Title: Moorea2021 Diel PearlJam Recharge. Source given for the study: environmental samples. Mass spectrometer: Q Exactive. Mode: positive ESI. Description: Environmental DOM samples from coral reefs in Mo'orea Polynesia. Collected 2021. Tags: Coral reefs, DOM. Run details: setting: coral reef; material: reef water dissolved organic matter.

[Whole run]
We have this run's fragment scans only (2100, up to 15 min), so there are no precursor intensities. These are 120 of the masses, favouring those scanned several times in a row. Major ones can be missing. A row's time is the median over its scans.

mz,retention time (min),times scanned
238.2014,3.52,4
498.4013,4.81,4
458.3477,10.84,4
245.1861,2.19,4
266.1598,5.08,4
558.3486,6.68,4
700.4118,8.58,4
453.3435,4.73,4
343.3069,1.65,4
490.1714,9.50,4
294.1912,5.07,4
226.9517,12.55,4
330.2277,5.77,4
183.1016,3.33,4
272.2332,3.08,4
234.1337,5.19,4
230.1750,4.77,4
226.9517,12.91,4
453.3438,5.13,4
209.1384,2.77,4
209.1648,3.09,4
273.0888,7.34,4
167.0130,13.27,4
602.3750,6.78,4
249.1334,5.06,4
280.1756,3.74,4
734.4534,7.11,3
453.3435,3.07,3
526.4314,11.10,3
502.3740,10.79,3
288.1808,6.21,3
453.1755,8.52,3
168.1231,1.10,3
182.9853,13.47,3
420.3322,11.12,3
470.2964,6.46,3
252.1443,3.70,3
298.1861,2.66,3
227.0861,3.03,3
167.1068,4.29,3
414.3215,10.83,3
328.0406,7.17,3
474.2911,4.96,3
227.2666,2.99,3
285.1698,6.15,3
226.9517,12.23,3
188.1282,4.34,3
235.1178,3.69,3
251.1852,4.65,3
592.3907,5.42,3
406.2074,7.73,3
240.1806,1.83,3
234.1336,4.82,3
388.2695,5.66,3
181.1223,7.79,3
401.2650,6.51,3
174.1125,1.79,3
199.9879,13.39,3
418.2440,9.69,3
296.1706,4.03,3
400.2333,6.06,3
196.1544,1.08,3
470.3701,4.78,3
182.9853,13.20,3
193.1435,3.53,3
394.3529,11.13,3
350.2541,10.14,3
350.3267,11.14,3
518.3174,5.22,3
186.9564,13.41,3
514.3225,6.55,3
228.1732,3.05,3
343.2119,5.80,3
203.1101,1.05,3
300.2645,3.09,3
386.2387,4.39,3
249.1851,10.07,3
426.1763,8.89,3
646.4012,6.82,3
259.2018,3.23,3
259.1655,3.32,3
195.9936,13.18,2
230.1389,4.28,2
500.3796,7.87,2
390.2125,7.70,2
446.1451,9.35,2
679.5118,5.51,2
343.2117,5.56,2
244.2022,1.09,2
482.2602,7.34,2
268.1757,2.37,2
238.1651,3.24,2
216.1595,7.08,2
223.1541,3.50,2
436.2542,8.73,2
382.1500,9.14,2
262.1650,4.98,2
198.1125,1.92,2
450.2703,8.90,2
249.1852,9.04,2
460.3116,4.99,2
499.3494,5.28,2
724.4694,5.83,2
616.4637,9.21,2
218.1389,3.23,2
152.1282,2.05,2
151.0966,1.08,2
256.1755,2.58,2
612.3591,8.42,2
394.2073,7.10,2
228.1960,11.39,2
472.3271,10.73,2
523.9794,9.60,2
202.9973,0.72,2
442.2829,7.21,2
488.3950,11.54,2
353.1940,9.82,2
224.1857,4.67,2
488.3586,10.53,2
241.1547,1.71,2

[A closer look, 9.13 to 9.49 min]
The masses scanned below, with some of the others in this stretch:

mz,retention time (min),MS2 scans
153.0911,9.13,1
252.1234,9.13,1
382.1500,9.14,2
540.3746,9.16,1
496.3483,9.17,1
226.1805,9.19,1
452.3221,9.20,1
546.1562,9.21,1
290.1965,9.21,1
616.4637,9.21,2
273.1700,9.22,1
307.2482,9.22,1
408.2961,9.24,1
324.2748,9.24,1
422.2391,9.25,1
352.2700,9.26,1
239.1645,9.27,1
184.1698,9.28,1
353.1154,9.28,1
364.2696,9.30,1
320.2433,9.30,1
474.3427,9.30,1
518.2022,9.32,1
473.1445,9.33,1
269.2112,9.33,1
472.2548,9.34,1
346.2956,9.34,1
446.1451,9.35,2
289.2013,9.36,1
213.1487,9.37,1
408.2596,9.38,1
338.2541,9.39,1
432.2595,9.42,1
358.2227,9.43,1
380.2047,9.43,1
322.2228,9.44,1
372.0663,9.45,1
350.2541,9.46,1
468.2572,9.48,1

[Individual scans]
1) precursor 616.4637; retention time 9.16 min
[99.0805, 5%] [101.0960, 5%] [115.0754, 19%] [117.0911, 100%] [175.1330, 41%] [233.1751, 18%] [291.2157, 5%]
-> PPG (10), CC(O)COC(C)COC(C)COC(C)COC(C)COC(C)COC(C)COC(C)COC(C)COC(C)CO or a close isomer (C30H62O11, [M+NH4]+). Confidence 0.95. Likely class: Organooxygen compounds.
Peak assignments: 291.2157 C15H31O5+ | 233.1751 C12H25O4+ | 175.1330 C9H19O3+ | 117.0911 C6H13O2+ | 115.0754 C6H11O2+ | 101.0960 C6H13O+ | 99.0805 C6H11O+
Possible structures for C30H62O11 [M+NH4]+ (probability): PPG (10), CC(O)COC(C)COC(C)COC(C)COC(C)COC(C)COC(C)COC(C)COC(C)COC(C)CO (48%) | CC(O)COC(C)COC(C)COC(C)COC(C)COCC(C)OCC(C)OCC(C)OCC(C)OCC(C)O (10%) | other (42%)

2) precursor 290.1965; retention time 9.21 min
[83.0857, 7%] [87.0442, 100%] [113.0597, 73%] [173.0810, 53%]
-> Ion formula C14H28NO5+; adduct and structure open. Confidence 0.98.
Peak assignments: 173.0810 C8H13O4+ | 113.0597 C6H9O2+ | 87.0442 C4H7O2+ | 83.0857 C6H11+

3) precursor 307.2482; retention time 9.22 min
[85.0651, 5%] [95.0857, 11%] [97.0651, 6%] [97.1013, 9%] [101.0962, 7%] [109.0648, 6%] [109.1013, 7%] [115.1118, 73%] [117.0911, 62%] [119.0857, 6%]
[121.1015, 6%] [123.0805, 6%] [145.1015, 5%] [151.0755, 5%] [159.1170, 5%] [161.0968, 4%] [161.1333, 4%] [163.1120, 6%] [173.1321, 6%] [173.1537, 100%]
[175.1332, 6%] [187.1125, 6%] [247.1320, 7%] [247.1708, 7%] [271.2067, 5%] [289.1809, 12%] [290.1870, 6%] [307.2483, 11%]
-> Likely formula C16H34O5 ([M+H]+, ion C16H35O5+). Confidence 0.97. Likely class: Organooxygen compounds.
Peak assignments: 307.2483 precursor | 175.1332 C9H19O3+ | 173.1537 C10H21O2+ | 163.1120 C11H15O+ | 161.1333 C12H17+ | 159.1170 C12H15+ | 145.1015 C11H13+ | 123.0805 C8H11O+ | 121.1015 C9H13+ | 119.0857 C9H11+ | 117.0911 C6H13O2+ | 115.1118 C7H15O+ | 109.1013 C8H13+ | 109.0648 C7H9O+ | 101.0962 C6H13O+ | 97.1013 C7H13+ | 97.0651 C6H9O+ | 95.0857 C7H11+ | 85.0651 C5H9O+

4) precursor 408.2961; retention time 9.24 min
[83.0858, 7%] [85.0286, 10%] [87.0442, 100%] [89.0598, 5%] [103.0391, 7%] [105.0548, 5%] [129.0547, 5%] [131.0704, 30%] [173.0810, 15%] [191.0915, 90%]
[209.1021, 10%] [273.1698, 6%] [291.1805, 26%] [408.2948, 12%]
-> Likely formula C20H38O7 ([M+NH4]+, ion C20H42NO7+). Confidence 0.95.
Peak assignments: 408.2948 precursor | 291.1805 C14H27O6+ | 209.1021 C8H17O6+ | 191.0915 C8H15O5+ | 173.0810 C8H13O4+ | 131.0704 C6H11O3+ | 129.0547 C6H9O3+ | 105.0548 C4H9O3+ | 103.0391 C4H7O3+ | 89.0598 C4H9O2+ | 87.0442 C4H7O2+ | 85.0286 C4H5O2+ | 83.0858 C6H11+

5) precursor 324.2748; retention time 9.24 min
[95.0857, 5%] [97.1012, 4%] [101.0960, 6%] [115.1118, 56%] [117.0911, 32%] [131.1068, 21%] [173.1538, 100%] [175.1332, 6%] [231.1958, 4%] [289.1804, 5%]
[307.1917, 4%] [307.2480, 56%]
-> Appears at about the same time as scan 3, and together they fit one molecule, C16H34O5, as [M+H]+ there and [M+NH4]+ here. That would make the ion C16H38NO5+.
Peak assignments: 307.2480 C16H35O5+ (NH3 lost) | 231.1958 C13H27O3+ | 175.1332 C9H19O3+ | 173.1538 C10H21O2+ | 131.1068 C7H15O2+ | 117.0911 C6H13O2+ | 115.1118 C7H15O+ | 101.0960 C6H13O+ | 97.1012 C7H13+ | 95.0857 C7H11+
Possible structures for C16H34O5 [M+NH4]+ (probability): CCCCOCC(C)OCC(C)OCC(C)OCC(C)O (45%) | 3-[3-[3-(3-butoxypropoxy)propoxy]propoxy]propan-1-ol, CCCCOCCCOCCCOCCCOCCCO (16%) | 2-[2-[2-(2-butoxypropoxy)propoxy]propoxy]propan-1-ol, CCCCOC(C)COC(C)COC(C)COC(C)CO (4%) | other (35%)

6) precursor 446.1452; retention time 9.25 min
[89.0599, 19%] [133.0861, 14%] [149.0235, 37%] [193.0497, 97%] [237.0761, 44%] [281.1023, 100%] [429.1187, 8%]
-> Likely formula C22H20O9 ([M+NH4]+, ion C22H24NO9+). Confidence 0.99. Likely class: Carboxylic acids and derivatives.
Peak assignments: 429.1187 C22H21O9+ (NH3 lost) | 281.1023 C14H17O6+ | 237.0761 C12H13O5+ | 193.0497 C10H9O4+ | 149.0235 C8H5O3+ | 133.0861 C6H13O3+ | 89.0599 C4H9O2+
Possible structures for C22H20O9 [M+NH4]+ (probability): O=C1OCCOCCOC(=O)c2ccccc2C(=O)OCCOC(=O)c2ccccc21 (46%) | O=C1OCCOCCOC(=O)c2ccc(cc2)C(=O)OCCOC(=O)c2ccc1cc2 (20%) | other (34%)

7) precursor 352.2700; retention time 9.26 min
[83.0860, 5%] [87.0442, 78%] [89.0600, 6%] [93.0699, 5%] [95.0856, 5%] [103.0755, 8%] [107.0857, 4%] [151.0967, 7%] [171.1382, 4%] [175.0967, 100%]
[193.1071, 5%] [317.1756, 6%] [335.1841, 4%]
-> Ion formula probably C17H38NO6+. Confidence 0.54.
Peak assignments: 193.1071 C8H17O5+ | 175.0967 C8H15O4+ | 171.1382 C10H19O2+ | 151.0967 C6H15O4+ | 107.0857 C8H11+ | 103.0755 C5H11O2+ | 95.0856 C7H11+ | 93.0699 C7H9+ | 89.0600 C4H9O2+ | 87.0442 C4H7O2+ | 83.0860 C6H11+

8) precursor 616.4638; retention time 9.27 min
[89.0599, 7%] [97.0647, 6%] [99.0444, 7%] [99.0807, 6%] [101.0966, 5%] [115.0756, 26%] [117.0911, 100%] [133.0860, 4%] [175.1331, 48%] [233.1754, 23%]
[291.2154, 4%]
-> PPG (10), CC(O)COC(C)COC(C)COC(C)COC(C)COC(C)COC(C)COC(C)COC(C)COC(C)CO or a close isomer (C30H62O11, [M+NH4]+). Confidence 0.94. Likely class: Organooxygen compounds.
Peak assignments: 233.1754 C12H25O4+ | 175.1331 C9H19O3+ | 133.0860 C6H13O3+ | 117.0911 C6H13O2+ | 115.0756 C6H11O2+ | 101.0966 C6H13O+ | 99.0807 C6H11O+ | 99.0444 C5H7O2+ | 97.0647 C6H9O+ | 89.0599 C4H9O2+
Possible structures for C30H62O11 [M+NH4]+ (probability): PPG (10), CC(O)COC(C)COC(C)COC(C)COC(C)COC(C)COC(C)COC(C)COC(C)COC(C)CO (47%) | CC(O)COC(C)COC(C)COC(C)COC(C)COCC(C)OCC(C)OCC(C)OCC(C)OCC(C)O (10%) | other (43%)

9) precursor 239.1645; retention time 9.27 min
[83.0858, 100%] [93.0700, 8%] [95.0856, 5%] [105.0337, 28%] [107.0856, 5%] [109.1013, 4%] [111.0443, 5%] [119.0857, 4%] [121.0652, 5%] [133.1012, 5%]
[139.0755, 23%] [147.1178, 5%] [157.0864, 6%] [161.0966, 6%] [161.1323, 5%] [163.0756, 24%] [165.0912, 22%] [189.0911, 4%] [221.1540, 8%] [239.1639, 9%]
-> Ion formula C14H23O3+; adduct and structure open. Confidence 0.98.
Peak assignments: 239.1639 precursor | 221.1540 C14H21O2+ (H2O lost) | 165.0912 C10H13O2+ (C4H10O lost) | 161.1323 C12H17+ (C2H6O3 lost) | 161.0966 C11H13O+ | 157.0864 C8H13O3+ (C6H10 lost) | 147.1178 C11H15+ (C3H8O3 lost) | 139.0755 C8H11O2+ | 133.1012 C10H13+ | 121.0652 C8H9O+ | 119.0857 C9H11+ | 111.0443 C6H7O2+ | 109.1013 C8H13+ | 107.0856 C8H11+ | 105.0337 C7H5O+ | 95.0856 C7H11+ | 93.0700 C7H9+ | 83.0858 C6H11+

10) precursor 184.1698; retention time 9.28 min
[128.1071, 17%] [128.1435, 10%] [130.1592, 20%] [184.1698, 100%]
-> Likely formula C11H21NO ([M+H]+, ion C11H22NO+). Confidence 0.98.
Peak assignments: 184.1698 precursor | 130.1592 C8H20N+ (C3H2O lost) | 128.1435 C8H18N+ (C3H4O lost) | 128.1071 C7H14NO+ (C4H8 lost)
Possible structures for C11H21NO [M+H]+ (probability): N,N-dibutylprop-2-enamide, C=CC(=O)N(CCCC)CCCC (14%) | other (86%)

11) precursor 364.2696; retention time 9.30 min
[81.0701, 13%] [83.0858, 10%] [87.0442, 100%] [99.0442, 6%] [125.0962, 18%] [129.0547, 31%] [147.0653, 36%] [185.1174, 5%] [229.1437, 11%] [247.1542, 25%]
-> Likely formula C18H34O6 ([M+NH4]+, ion C18H38NO6+). Confidence 0.91.
Peak assignments: 247.1542 C12H23O5+ | 185.1174 C10H17O3+ | 147.0653 C6H11O4+ | 129.0547 C6H9O3+ | 125.0962 C8H13O+ | 99.0442 C5H7O2+ | 87.0442 C4H7O2+ | 83.0858 C6H11+ | 81.0701 C6H9+

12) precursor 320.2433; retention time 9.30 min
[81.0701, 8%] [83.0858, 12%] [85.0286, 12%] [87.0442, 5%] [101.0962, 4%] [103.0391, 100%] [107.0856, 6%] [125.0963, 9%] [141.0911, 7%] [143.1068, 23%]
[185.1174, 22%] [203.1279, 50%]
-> Likely formula C16H30O5 ([M+NH4]+, ion C16H34NO5+). Confidence 0.92.
Peak assignments: 203.1279 C10H19O4+ | 143.1068 C8H15O2+ | 141.0911 C8H13O2+ | 125.0963 C8H13O+ | 107.0856 C8H11+ | 103.0391 C4H7O3+ | 101.0962 C6H13O+ | 87.0442 C4H7O2+ | 85.0286 C4H5O2+ | 83.0858 C6H11+ | 81.0701 C6H9+

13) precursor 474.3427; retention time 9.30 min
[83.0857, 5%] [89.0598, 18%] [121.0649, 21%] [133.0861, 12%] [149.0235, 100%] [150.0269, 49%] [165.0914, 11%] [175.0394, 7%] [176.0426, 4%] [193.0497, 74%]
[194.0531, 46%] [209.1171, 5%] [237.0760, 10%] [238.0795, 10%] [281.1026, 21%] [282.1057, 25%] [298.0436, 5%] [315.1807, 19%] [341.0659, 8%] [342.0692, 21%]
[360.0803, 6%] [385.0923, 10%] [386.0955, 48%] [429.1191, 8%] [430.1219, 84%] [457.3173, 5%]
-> Ion formula probably C25H48NO7+. This scan alone may not settle the call.

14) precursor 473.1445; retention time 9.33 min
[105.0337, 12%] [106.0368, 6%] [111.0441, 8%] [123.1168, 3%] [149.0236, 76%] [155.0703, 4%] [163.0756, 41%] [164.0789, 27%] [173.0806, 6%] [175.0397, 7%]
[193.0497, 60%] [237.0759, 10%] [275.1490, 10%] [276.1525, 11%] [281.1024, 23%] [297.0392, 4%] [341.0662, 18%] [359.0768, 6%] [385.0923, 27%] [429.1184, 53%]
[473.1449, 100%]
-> Ion formula C24H25O10+; adduct and structure open. Confidence 0.97. Likely class: Carboxylic acids and derivatives.
Peak assignments: 473.1449 precursor | 429.1184 C22H21O9+ (C2H4O lost) | 385.0923 C20H17O8+ (C4H8O2 lost) | 359.0768 C18H15O8+ | 341.0662 C18H13O7+ | 297.0392 C16H9O6+ | 281.1024 C14H17O6+ | 276.1525 C20H20O+• | 237.0759 C12H13O5+ | 193.0497 C10H9O4+ | 175.0397 C10H7O3+ | 173.0806 C8H13O4+ | 163.0756 C10H11O2+ | 155.0703 C8H11O3+ | 149.0236 C8H5O3+ | 123.1168 C9H15+ | 111.0441 C6H7O2+ | 105.0337 C7H5O+

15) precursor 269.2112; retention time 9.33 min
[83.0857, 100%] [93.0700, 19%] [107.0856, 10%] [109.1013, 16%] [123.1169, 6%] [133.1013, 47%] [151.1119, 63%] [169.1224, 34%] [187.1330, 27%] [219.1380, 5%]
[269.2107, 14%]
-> Ion formula C16H29O3+; adduct and structure open. Confidence 0.99.
Peak assignments: 269.2107 precursor | 187.1330 C10H19O3+ (C6H10 lost) | 169.1224 C10H17O2+ | 151.1119 C10H15O+ | 133.1013 C10H13+ | 123.1169 C9H15+ | 109.1013 C8H13+ | 107.0856 C8H11+ | 93.0700 C7H9+ | 83.0857 C6H11+

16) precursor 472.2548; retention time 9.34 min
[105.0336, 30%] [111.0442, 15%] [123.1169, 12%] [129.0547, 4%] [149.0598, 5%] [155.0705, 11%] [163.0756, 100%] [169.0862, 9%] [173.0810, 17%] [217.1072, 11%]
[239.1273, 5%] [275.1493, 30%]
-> Likely formula C23H34O9 ([M+NH4]+, ion C23H38NO9+). Confidence 0.96. Likely class: Benzene and substituted derivatives.
Peak assignments: 275.1493 C13H23O6+ | 239.1273 C13H19O4+ | 217.1072 C10H17O5+ | 173.0810 C8H13O4+ | 169.0862 C9H13O3+ | 163.0756 C10H11O2+ | 155.0705 C8H11O3+ | 149.0598 C9H9O2+ | 129.0547 C6H9O3+ | 123.1169 C9H15+ | 111.0442 C6H7O2+ | 105.0336 C7H5O+

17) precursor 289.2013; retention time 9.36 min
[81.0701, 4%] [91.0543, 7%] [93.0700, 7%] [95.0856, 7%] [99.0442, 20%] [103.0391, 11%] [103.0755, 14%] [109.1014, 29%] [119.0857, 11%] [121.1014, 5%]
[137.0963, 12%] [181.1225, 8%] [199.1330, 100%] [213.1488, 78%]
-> Likely formula C15H28O5 ([M+H]+, ion C15H29O5+). Confidence 0.94.
Peak assignments: 213.1488 C12H21O3+ (C3H8O2 lost) | 199.1330 C11H19O3+ (C4H10O2 lost) | 137.0963 C9H13O+ | 121.1014 C9H13+ | 119.0857 C9H11+ | 109.1014 C8H13+ | 103.0755 C5H11O2+ | 103.0391 C4H7O3+ | 99.0442 C5H7O2+ | 95.0856 C7H11+ | 93.0700 C7H9+ | 91.0543 C7H7+ | 81.0701 C6H9+

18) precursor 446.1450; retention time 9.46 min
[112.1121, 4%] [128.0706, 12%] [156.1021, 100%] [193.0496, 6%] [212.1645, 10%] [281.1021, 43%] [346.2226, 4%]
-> Ion formula probably C22H24NO9+. Confidence 0.88. Likely class: Carboxylic acids and derivatives.
Peak assignments: 281.1021 C14H17O6+ | 193.0496 C10H9O4+ | 156.1021 C8H14NO2+

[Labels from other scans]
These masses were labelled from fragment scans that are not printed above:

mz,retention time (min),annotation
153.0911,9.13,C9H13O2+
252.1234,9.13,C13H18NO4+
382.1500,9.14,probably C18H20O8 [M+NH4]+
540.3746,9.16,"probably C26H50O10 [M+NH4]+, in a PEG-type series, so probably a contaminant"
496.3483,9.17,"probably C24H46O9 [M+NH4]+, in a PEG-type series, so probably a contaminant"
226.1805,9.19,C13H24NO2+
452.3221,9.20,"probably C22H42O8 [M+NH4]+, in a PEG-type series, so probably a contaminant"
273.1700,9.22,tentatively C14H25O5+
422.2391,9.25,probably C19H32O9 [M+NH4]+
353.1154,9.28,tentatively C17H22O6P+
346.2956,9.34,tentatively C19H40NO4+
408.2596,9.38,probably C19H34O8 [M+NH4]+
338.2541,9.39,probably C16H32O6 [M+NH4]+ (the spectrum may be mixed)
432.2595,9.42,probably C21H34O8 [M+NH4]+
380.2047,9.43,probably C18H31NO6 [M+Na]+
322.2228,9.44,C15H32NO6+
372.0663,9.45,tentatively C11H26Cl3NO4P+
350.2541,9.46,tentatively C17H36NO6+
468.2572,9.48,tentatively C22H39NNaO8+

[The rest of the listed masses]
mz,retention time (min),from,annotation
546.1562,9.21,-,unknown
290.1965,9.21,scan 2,C14H28NO5+
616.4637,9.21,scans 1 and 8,"PPG (10) or an isomer, C30H62O11 [M+NH4]+, usually a lab contaminant"
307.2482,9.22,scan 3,probably C16H34O5 [M+H]+
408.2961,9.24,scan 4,"probably C20H38O7 [M+NH4]+, in a PEG-type series, so probably a contaminant"
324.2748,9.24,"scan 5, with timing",probably [M+NH4]+ of the molecule that gives 307.2482 (C16H34O5)
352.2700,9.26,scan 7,tentatively C17H38NO6+
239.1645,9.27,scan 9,C14H23O3+
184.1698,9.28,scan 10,probably C11H21NO [M+H]+
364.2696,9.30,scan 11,"probably C18H34O6 [M+NH4]+, in a PEG-type series, so probably a contaminant"
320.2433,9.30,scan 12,"probably C16H30O5 [M+NH4]+, in a PEG-type series, so probably a contaminant"
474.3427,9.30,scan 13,tentatively C25H48NO7+
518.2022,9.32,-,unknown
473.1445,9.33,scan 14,C24H25O10+
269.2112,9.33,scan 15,C16H29O3+
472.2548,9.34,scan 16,probably C23H34O9 [M+NH4]+
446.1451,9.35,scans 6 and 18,probably C22H20O9 [M+NH4]+
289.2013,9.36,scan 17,probably C15H28O5 [M+H]+
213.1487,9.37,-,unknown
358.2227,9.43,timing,probably [M+H]+ of the molecule that gives 380.2047 (C18H31NO6)

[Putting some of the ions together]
- At 9.22 min, 2 masses probably come from one molecule, C16H34O5: 307.2482 [M+H]+ and 324.2748 [M+NH4]+.
- At 9.43 min, 2 masses probably come from one molecule, C18H31NO6: 380.2047 [M+Na]+ and 358.2227 [M+H]+.